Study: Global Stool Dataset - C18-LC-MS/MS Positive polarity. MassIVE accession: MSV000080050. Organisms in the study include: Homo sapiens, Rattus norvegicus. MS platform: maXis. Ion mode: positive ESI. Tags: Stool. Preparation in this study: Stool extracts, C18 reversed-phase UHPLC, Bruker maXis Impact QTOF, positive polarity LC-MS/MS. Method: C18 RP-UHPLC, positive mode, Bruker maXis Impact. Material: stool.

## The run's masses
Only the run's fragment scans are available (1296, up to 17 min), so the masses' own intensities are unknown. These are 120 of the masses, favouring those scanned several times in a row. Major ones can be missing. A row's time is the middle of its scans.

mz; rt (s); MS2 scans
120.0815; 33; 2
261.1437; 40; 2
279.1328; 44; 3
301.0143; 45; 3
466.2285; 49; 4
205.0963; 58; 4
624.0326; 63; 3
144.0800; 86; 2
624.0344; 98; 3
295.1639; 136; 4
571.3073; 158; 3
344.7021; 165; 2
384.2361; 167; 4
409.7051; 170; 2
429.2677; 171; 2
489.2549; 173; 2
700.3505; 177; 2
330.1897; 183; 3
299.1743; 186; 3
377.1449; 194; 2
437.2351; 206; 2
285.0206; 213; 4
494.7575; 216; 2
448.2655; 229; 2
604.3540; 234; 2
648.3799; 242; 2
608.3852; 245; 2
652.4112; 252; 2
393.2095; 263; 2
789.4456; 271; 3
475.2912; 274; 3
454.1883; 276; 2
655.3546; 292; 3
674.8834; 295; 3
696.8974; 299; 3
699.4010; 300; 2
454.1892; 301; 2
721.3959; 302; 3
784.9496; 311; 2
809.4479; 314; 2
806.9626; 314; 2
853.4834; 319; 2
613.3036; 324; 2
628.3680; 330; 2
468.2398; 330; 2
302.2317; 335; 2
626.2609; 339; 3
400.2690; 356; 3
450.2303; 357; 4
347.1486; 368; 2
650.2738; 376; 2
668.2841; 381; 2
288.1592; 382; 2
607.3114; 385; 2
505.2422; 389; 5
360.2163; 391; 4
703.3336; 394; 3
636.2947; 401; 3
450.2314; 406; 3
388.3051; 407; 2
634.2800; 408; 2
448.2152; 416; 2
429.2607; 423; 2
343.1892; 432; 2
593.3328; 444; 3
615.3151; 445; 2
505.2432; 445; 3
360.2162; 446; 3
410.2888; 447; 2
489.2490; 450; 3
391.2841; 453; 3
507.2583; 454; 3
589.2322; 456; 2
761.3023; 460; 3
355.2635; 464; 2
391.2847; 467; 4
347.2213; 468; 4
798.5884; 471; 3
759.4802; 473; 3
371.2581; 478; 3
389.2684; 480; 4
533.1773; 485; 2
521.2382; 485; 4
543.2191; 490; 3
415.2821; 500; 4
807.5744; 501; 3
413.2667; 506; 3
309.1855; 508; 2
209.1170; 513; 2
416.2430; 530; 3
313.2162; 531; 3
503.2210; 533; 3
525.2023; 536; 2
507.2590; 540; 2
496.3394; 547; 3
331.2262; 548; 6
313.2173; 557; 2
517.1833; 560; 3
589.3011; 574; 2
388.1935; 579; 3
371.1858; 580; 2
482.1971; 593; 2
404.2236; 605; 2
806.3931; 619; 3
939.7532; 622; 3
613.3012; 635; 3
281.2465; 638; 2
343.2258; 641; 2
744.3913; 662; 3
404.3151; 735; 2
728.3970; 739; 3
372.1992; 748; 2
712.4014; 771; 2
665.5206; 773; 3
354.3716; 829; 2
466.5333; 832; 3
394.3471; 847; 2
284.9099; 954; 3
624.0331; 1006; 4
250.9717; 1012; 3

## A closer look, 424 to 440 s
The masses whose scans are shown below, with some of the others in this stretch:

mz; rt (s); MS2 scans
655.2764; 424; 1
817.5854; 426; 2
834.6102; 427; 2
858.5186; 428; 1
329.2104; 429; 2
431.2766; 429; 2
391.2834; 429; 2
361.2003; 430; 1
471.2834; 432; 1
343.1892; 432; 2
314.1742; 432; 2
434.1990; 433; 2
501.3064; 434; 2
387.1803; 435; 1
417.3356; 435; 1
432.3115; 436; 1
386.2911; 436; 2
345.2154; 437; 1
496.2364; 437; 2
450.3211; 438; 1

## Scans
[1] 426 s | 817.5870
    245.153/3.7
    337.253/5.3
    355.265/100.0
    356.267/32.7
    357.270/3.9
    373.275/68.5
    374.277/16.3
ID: Ion formula C48H81O10+; adduct and structure open. This scan alone may not settle the call.

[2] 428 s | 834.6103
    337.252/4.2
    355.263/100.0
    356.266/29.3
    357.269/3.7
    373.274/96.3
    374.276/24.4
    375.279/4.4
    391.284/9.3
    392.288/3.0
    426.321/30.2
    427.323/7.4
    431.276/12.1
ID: Ion formula C48H84NO10+; adduct and structure open. Estimated probability 0.97. Likely class: Steroids and steroid derivatives.
Assigned peaks:
  431.276 C26H39O5+
  426.321 C24H44NO5+
  391.284 C24H39O4+
  373.274 C24H37O3+
  355.263 C24H35O2+
  337.252 C24H33O+

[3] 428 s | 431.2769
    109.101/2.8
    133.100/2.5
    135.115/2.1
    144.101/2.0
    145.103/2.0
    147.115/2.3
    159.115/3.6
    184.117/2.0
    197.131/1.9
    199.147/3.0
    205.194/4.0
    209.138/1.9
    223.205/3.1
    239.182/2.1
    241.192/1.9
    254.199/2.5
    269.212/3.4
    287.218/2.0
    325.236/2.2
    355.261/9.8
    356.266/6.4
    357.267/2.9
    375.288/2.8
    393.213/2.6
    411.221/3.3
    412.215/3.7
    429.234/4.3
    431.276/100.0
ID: Ion formula C24H40NaO5+; adduct and structure open. Estimated probability 0.95.
Assigned peaks:
  431.276 C24H40NaO5+ (precursor)
  356.266 C22H37NaO2+•
  269.212 C16H29O3+ (C8H11NaO2 lost)
  223.205 C15H27O+
  209.138 C9H21O5+
  205.194 C15H25+
  199.147 C15H19+
  197.131 C15H17+
  147.115 C11H15+
  133.100 C10H13+
  109.101 C8H13+

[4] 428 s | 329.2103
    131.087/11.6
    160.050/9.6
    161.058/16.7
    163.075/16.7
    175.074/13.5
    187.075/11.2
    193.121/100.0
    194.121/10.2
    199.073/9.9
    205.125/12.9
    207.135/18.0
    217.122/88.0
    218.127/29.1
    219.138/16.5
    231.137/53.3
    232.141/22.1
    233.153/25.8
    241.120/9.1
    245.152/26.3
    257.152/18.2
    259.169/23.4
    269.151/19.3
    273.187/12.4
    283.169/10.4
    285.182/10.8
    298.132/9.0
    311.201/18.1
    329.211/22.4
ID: Ion formula C21H29O3+; adduct and structure open. Estimated probability 1.00.
Assigned peaks:
  329.211 C21H29O3+ (precursor)
  311.201 C21H27O2+ (H2O lost)
  285.182 C19H25O2+ (C2H4O lost)
  283.169 C19H23O2+ (C2H6O lost)
  269.151 C18H21O2+ (C3H8O lost)
  259.169 C17H23O2+ (C4H6O lost)
  257.152 C17H21O2+ (C4H8O lost)
  245.152 C16H21O2+ (C5H8O lost)
  241.120 C16H17O2+ (C5H12O lost)
  233.153 C15H21O2+ (C6H8O lost)
  231.137 C15H19O2+ (C6H10O lost)
  219.138 C14H19O2+ (C7H10O lost)
  217.122 C14H17O2+ (C7H12O lost)
  193.121 C12H17O2+ (C9H12O lost)
  187.075 C12H11O2+ (C9H18O lost)
  175.074 C11H11O2+ (C10H18O lost)
  163.075 C10H11O2+ (C11H18O lost)

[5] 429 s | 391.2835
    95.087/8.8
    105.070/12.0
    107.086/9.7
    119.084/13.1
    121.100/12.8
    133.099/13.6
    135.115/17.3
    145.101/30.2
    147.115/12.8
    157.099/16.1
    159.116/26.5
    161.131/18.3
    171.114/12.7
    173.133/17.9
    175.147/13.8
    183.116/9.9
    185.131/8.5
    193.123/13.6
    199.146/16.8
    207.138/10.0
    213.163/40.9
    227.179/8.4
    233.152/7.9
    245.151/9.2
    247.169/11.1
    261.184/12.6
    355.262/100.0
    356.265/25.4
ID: [M+H-H2O]+, C24H40O5, CC(CCC(=O)O)C1CCC2C3C(O)CC4CC(O)CCC4(C)C3CC(O)C12C, cholic acid [level 2] Ambiguous: CC(CCC(=O)O)C1CCC2(O)C3C(O)CC4CC(O)CCC4(C)C3CCC12C fits too. Compound class: Lipids and lipid-like molecules > Steroids and steroid derivatives.
Assigned peaks:
  355.262 C24H35O2+ (2 H2O lost)
  261.184 C17H25O2+ (C7H14O2 lost)
  247.169 C16H23O2+ (C8H16O2 lost)
  227.179 C17H23+ (C7H16O4 lost)
  213.163 C16H21+ (C8H18O4 lost)
  207.138 C13H19O2+ (C11H20O2 lost)
  199.146 C15H19+ (C9H20O4 lost)
  185.131 C14H17+
  175.147 C13H19+
  173.133 C13H17+
  161.131 C12H17+
  159.116 C12H15+
  147.115 C11H15+
  145.101 C11H13+
  121.100 C9H13+
  105.070 C8H9+

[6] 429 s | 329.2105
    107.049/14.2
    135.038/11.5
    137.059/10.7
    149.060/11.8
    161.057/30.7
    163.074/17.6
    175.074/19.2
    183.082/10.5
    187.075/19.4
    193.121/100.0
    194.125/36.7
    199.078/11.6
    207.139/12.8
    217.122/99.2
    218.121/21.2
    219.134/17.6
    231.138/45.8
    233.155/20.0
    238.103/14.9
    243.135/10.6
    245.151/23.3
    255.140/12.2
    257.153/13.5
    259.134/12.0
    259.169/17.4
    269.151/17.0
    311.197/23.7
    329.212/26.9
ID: Ion formula C21H29O3+; adduct and structure open. Estimated probability 1.00.
Assigned peaks:
  329.212 C21H29O3+ (precursor)
  269.151 C18H21O2+ (C3H8O lost)
  259.169 C17H23O2+ (C4H6O lost)
  259.134 C16H19O3+ (C5H10 lost)
  257.153 C17H21O2+ (C4H8O lost)
  231.138 C15H19O2+ (C6H10O lost)
  217.122 C14H17O2+ (C7H12O lost)
  193.121 C12H17O2+ (C9H12O lost)
  187.075 C12H11O2+ (C9H18O lost)
  175.074 C11H11O2+ (C10H18O lost)
  163.074 C10H11O2+ (C11H18O lost)
  149.060 C9H9O2+ (C12H20O lost)
  137.059 C8H9O2+ (C13H20O lost)
  107.049 C7H7O+
Chance of each structure for C21H28O3 [M+H]+:
  CCCCCc1cc(O)c2c(c1)OC(C)(C)C1CCC(C=O)=CC21, p=0.07
  C=C(C)C1CCC(C=O)=CC1c1c(O)cc(CCCCC)cc1O, p=0.05
  C=C(C=O)C1CCC(C)=CC1c1c(O)cc(CCCCC)cc1O, p=0.04
  CCCCCc1cc(O)c2c(c1)OC(C)(C)C1CC(C(C)=O)=CC21, p=0.04
  other, p=0.80

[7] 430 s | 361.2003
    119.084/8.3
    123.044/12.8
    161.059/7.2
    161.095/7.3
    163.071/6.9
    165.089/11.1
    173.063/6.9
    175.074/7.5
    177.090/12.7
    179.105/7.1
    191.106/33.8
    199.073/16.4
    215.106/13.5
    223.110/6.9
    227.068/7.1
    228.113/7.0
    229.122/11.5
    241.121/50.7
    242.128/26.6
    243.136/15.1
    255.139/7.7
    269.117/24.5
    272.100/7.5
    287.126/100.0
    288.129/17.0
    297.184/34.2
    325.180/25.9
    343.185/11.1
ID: C21H29O5+; most likely C21H28O5 as [M+H]+. No structure assigned. Estimated probability 0.95.
Assigned peaks:
  325.180 C21H25O3+ (2 H2O lost)
  297.184 C20H25O2+ (CH2O2 + H2O lost)
  287.126 C17H19O4+ (C4H10O lost)
  255.139 C17H19O2+ (C4H10O3 lost)
  243.136 C16H19O2+ (C5H10O3 lost)
  242.128 C16H18O2+•
  241.121 C16H17O2+ (C5H12O3 lost)
  229.122 C15H17O2+ (C6H12O3 lost)
  215.106 C14H15O2+ (C7H14O3 lost)
  191.106 C12H15O2+ (C9H14O3 lost)
  177.090 C11H13O2+ (C10H16O3 lost)
  175.074 C11H11O2+ (C10H18O3 lost)
  161.095 C11H13O+
  161.059 C10H9O2+
  123.044 C7H7O2+
Chance of each structure for C21H28O5 [M+H]+:
  CCCC(O)Cc1cc(O)c2c(c1)OC(C)(C)C1CCC(C(=O)O)=CC21, p=0.09
  CCCCC(O)c1cc(O)c2c(c1)OC(C)(C)C1CCC(C(=O)O)=CC21, p=0.06
  C=C(C)C1CCC(C(=O)O)=CC1c1c(O)cc(CCC(O)CC)cc1O, p=0.04
  CCC(O)CCc1cc(O)c2c(c1)OC(C)(C)C1CCC(C(=O)O)=CC21 (in silico), p=0.04
  other, p=0.77

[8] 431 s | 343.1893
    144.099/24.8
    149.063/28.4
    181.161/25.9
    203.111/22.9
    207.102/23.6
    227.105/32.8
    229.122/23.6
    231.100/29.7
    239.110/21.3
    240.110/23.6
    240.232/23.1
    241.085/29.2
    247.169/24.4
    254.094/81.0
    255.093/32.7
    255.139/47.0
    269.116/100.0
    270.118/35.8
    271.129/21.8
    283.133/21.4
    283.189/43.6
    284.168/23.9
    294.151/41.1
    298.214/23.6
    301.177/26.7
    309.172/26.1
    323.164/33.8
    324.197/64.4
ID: Tentative composition C21H27O4+. Much of the strong signal is not assigned to this ion.

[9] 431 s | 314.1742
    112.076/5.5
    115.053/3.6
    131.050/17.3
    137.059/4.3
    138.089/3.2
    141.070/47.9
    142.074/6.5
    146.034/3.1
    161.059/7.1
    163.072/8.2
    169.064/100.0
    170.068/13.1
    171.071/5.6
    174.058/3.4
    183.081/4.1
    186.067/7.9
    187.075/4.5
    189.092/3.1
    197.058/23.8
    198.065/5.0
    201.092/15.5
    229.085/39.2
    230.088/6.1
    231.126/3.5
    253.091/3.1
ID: Ion formula C19H24NO3+; adduct and structure open. Estimated probability 1.00. Likely class: Phenols.
Assigned peaks:
  229.085 C14H13O3+ (C5H11N lost)
  197.058 C13H9O2+ (C6H15NO lost)
  187.075 C12H11O2+ (C7H13NO lost)
  169.064 C12H9O+ (C7H15NO2 lost)
  161.059 C10H9O2+ (C9H15NO lost)
  141.070 C11H9+ (C8H15NO3 lost)
  137.059 C8H9O2+ (C11H15NO lost)
  131.050 C9H7O+ (C10H17NO2 lost)

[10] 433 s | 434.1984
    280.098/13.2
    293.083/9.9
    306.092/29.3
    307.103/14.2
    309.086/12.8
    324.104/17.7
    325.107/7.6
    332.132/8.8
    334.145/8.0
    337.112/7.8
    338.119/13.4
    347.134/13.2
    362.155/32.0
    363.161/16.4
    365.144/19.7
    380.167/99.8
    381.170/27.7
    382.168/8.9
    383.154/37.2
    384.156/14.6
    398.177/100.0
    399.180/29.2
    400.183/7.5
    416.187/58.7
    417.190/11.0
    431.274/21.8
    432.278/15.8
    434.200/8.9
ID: Ranked ion formulas (unconfirmed): C17H33NNaO10+ 0.61. Top candidate: [M+Na]+ of C17H33NO10. Under C17H33NNaO10+: peaks explained: 416.187 C17H31NNaO9+, 365.144 C15H25O10+, 363.161 C14H28NaO9+, 347.134 C15H23O9+, 337.112 C13H21O10+, 334.145 C12H25NNaO8+, 307.103 C12H19O9+, 293.083 C9H18NaO9+, 280.098 C8H19NNaO8+. Neutral losses: H2O to 416.187, 2 H2O to 398.177, 3 H2O to 380.167.

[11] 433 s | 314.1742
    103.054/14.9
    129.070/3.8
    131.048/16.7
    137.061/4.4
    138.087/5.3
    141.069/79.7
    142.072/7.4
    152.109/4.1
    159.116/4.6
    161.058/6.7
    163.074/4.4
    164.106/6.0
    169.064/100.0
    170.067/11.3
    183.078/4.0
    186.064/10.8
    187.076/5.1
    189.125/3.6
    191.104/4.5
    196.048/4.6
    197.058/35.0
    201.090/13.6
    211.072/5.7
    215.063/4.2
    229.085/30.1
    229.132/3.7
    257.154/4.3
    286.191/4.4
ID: Ion formula C19H24NO3+; adduct and structure open. Estimated probability 1.00. Likely class: Phenols.
Assigned peaks:
  257.154 C17H21O2+ (C2H3NO lost)
  229.085 C14H13O3+ (C5H11N lost)
  201.090 C13H13O2+ (C6H11NO lost)
  197.058 C13H9O2+ (C6H15NO lost)
  169.064 C12H9O+ (C7H15NO2 lost)
  164.106 C10H14NO+ (C9H10O2 lost)
  159.116 C12H15+ (C7H9NO3 lost)
  141.069 C11H9+ (C8H15NO3 lost)
  131.048 C9H7O+ (C10H17NO2 lost)
  103.054 C8H7+

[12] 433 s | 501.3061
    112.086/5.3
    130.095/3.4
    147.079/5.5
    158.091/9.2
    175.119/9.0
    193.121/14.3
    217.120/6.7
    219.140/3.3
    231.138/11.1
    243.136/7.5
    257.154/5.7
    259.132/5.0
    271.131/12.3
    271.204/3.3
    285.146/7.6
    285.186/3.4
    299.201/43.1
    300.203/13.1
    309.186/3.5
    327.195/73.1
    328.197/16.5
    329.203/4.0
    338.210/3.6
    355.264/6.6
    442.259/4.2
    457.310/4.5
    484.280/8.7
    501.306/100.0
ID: C27H41N4O5+; most likely C27H40N4O5 as [M+H]+. No structure assigned. Estimated probability 0.92.
Assigned peaks:
  501.306 C27H41N4O5+ (precursor)
  484.280 C27H38N3O5+ (NH3 lost)
  442.259 C26H36NO5+ (CH5N3 lost)
  355.264 C24H35O2+ (C3H6N4O3 lost)
  338.210 C22H28NO2+ (C5H13N3O3 lost)
  327.195 C21H27O3+ (C6H14N4O2 lost)
  309.186 C21H25O2+ (C6H16N4O3 lost)
  299.201 C20H27O2+
  285.186 C19H25O2+
  285.146 C16H19N3O2+•
  271.204 C19H27O+
  271.131 C17H19O3+
  259.132 C16H19O3+
  257.154 C17H21O2+
  231.138 C15H19O2+
  175.119 C6H15N4O2+
  158.091 C6H12N3O2+
  112.086 C5H10N3+
Chance of each structure for C27H40N4O5 [M+H]+:
  CCCCCc1cc(O)c2c(c1)OC(C)(C)C1CCC(C(=O)NC(CCCNC(=N)N)C(=O)O)=CC21 (in silico), p=0.15
  other, p=0.85

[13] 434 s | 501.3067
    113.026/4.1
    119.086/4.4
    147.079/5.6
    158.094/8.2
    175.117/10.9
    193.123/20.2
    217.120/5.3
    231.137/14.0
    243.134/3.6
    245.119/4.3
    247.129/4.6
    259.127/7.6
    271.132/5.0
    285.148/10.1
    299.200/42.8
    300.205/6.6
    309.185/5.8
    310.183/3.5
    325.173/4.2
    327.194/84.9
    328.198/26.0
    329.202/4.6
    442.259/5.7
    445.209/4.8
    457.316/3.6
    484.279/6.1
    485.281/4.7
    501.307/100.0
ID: C27H41N4O5+; most likely C27H40N4O5 as [M+H]+. No structure assigned. Estimated probability 0.92.
Assigned peaks:
  501.307 C27H41N4O5+ (precursor)
  484.279 C27H38N3O5+ (NH3 lost)
  457.316 C26H41N4O3+ (CO2 lost)
  442.259 C26H36NO5+ (CH5N3 lost)
  327.194 C21H27O3+ (C6H14N4O2 lost)
  325.173 C16H25N2O5+ (C11H16N2 lost)
  309.185 C21H25O2+ (C6H16N4O3 lost)
  299.200 C20H27O2+
  285.148 C18H21O3+
  271.132 C17H19O3+
  259.127 C11H19N2O5+
  247.129 C10H19N2O5+
  243.134 C11H19N2O4+
  231.137 C15H19O2+
  193.123 C12H17O2+
  147.079 C10H11O+
  119.086 C9H11+
Chance of each structure for C27H40N4O5 [M+H]+:
  CCCCCc1cc(O)c2c(c1)OC(C)(C)C1CCC(C(=O)NC(CCCNC(=N)N)C(=O)O)=CC21 (in silico), p=0.15
  other, p=0.85

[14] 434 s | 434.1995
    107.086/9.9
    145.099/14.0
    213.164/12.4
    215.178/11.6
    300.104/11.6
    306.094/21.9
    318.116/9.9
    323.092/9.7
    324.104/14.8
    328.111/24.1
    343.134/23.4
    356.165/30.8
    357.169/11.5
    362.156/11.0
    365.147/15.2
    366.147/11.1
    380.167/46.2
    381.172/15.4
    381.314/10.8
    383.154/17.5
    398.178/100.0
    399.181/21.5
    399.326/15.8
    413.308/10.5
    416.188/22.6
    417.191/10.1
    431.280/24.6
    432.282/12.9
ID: Neutral losses: H2O to 416.188, 2 H2O to 398.178, 3 H2O to 380.167, C3H9NO2 to 343.134. Fragments with one fitting formula: 107.086 C8H11+.

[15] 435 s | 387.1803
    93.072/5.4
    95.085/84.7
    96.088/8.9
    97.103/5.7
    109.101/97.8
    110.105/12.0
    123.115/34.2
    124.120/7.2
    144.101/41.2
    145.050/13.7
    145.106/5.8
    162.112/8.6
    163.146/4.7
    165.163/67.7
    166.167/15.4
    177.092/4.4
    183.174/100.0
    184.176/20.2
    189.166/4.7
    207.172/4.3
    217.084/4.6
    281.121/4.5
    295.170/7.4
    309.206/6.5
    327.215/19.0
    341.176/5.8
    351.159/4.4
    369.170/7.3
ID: Tentative composition C22H27O6+. Estimated probability 0.67.
Assigned peaks:
  369.170 C22H25O5+ (H2O lost)
  351.159 C22H23O4+ (2 H2O lost)
  217.084 C13H13O3+ (C9H14O3 lost)
  165.163 C12H21+
  145.050 C6H9O4+
  109.101 C8H13+
  95.085 C7H11+

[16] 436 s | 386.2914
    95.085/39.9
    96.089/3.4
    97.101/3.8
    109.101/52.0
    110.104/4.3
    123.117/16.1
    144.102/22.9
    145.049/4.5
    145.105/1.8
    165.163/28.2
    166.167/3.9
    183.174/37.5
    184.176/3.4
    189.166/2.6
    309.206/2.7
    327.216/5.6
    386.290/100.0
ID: C21H40NO5+; most likely C21H39NO5 as [M+H]+. No structure assigned. Estimated probability 0.83.
Assigned peaks:
  386.290 C21H40NO5+ (precursor)
  327.216 C18H31O5+ (C3H9N lost)
  309.206 C18H29O4+
  183.174 C12H23O+
  165.163 C12H21+
  145.049 C6H9O4+
  144.102 C7H14NO2+
  123.117 C9H15+
  109.101 C8H13+
  97.101 C7H13+
  95.085 C7H11+

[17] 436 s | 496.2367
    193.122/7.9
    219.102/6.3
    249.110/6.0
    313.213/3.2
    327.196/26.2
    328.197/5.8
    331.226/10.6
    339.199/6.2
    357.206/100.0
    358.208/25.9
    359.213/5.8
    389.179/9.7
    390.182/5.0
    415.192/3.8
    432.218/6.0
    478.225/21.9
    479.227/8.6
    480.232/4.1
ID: C25H38NO7S+; most likely C25H37NO7S as [M+H]+. No structure assigned. Estimated probability 0.91.
Assigned peaks:
  478.225 C25H36NO6S+ (H2O lost)
  432.218 C24H34NO4S+ (CH2O2 + H2O lost)
  389.179 C22H29O4S+ (C3H9NO3 lost)
  339.199 C19H31O3S+ (C6H7NO4 lost)
  331.226 C21H31O3+ (C4H7NO4S lost)
  249.110 C14H17O4+
  219.102 C13H15O3+
  193.122 C12H17O2+

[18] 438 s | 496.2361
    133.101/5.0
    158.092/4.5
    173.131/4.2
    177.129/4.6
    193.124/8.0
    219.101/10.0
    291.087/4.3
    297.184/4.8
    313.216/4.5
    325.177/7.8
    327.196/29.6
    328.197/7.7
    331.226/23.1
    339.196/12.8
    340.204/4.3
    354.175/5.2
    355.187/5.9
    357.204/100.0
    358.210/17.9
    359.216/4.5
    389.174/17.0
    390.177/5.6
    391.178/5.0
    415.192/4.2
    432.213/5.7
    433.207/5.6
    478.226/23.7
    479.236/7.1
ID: C25H38NO7S+; most likely C25H37NO7S as [M+H]+. No structure assigned. Estimated probability 0.87.
Assigned peaks:
  478.226 C25H36NO6S+ (H2O lost)
  415.192 C24H31O4S+
  357.204 C22H29O4+ (C3H9NO3S lost)
  355.187 C22H27O4+
  331.226 C21H31O3+ (C4H7NO4S lost)
  325.177 C21H25O3+
  313.216 C21H29O2+ (C4H9NO5S lost)
  297.184 C20H25O2+ (C5H13NO5S lost)
  291.087 C12H19O6S+
  219.101 C13H15O3+
  193.124 C9H21O2S+
  173.131 C13H17+
  133.101 C10H13+

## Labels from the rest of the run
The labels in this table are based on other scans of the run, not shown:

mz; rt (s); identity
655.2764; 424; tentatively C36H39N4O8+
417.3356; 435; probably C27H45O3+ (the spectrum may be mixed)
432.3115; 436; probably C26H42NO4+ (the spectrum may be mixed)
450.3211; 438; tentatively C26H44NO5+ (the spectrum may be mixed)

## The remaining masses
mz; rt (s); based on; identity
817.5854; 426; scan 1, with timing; probably [2M+H]+ of the molecule that gives 391.2834 (putatively cholic acid or an isomer)
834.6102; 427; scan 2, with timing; probably [2M+NH4]+ of the molecule that gives 391.2834 (putatively cholic acid or an isomer)
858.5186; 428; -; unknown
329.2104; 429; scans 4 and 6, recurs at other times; C21H29O3+ (perhaps background, or a peak's tail)
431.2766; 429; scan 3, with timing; probably [M+Na]+ of the molecule that gives 391.2834 (putatively cholic acid or an isomer)
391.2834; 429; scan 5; putatively cholic acid or an isomer, C24H40O5 [M+H-H2O]+
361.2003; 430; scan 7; probably C21H28O5 [M+H]+
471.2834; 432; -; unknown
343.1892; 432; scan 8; tentatively C21H27O4+ (the spectrum may be mixed)
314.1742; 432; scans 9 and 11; C19H24NO3+
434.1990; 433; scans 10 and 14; unknown
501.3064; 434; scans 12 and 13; probably C27H40N4O5 [M+H]+
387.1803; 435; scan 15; tentatively C22H27O6+
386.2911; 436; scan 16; probably C21H39NO5 [M+H]+
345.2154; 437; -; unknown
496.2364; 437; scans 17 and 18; probably C25H37NO7S [M+H]+

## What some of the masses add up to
- At 429 s, 4 masses probably come from one molecule, putatively cholic acid or an isomer (C24H40O5): 391.2834 [M+H-H2O]+, 431.2766 [M+Na]+, 817.5854 [2M+H]+ and 834.6102 [2M+NH4]+.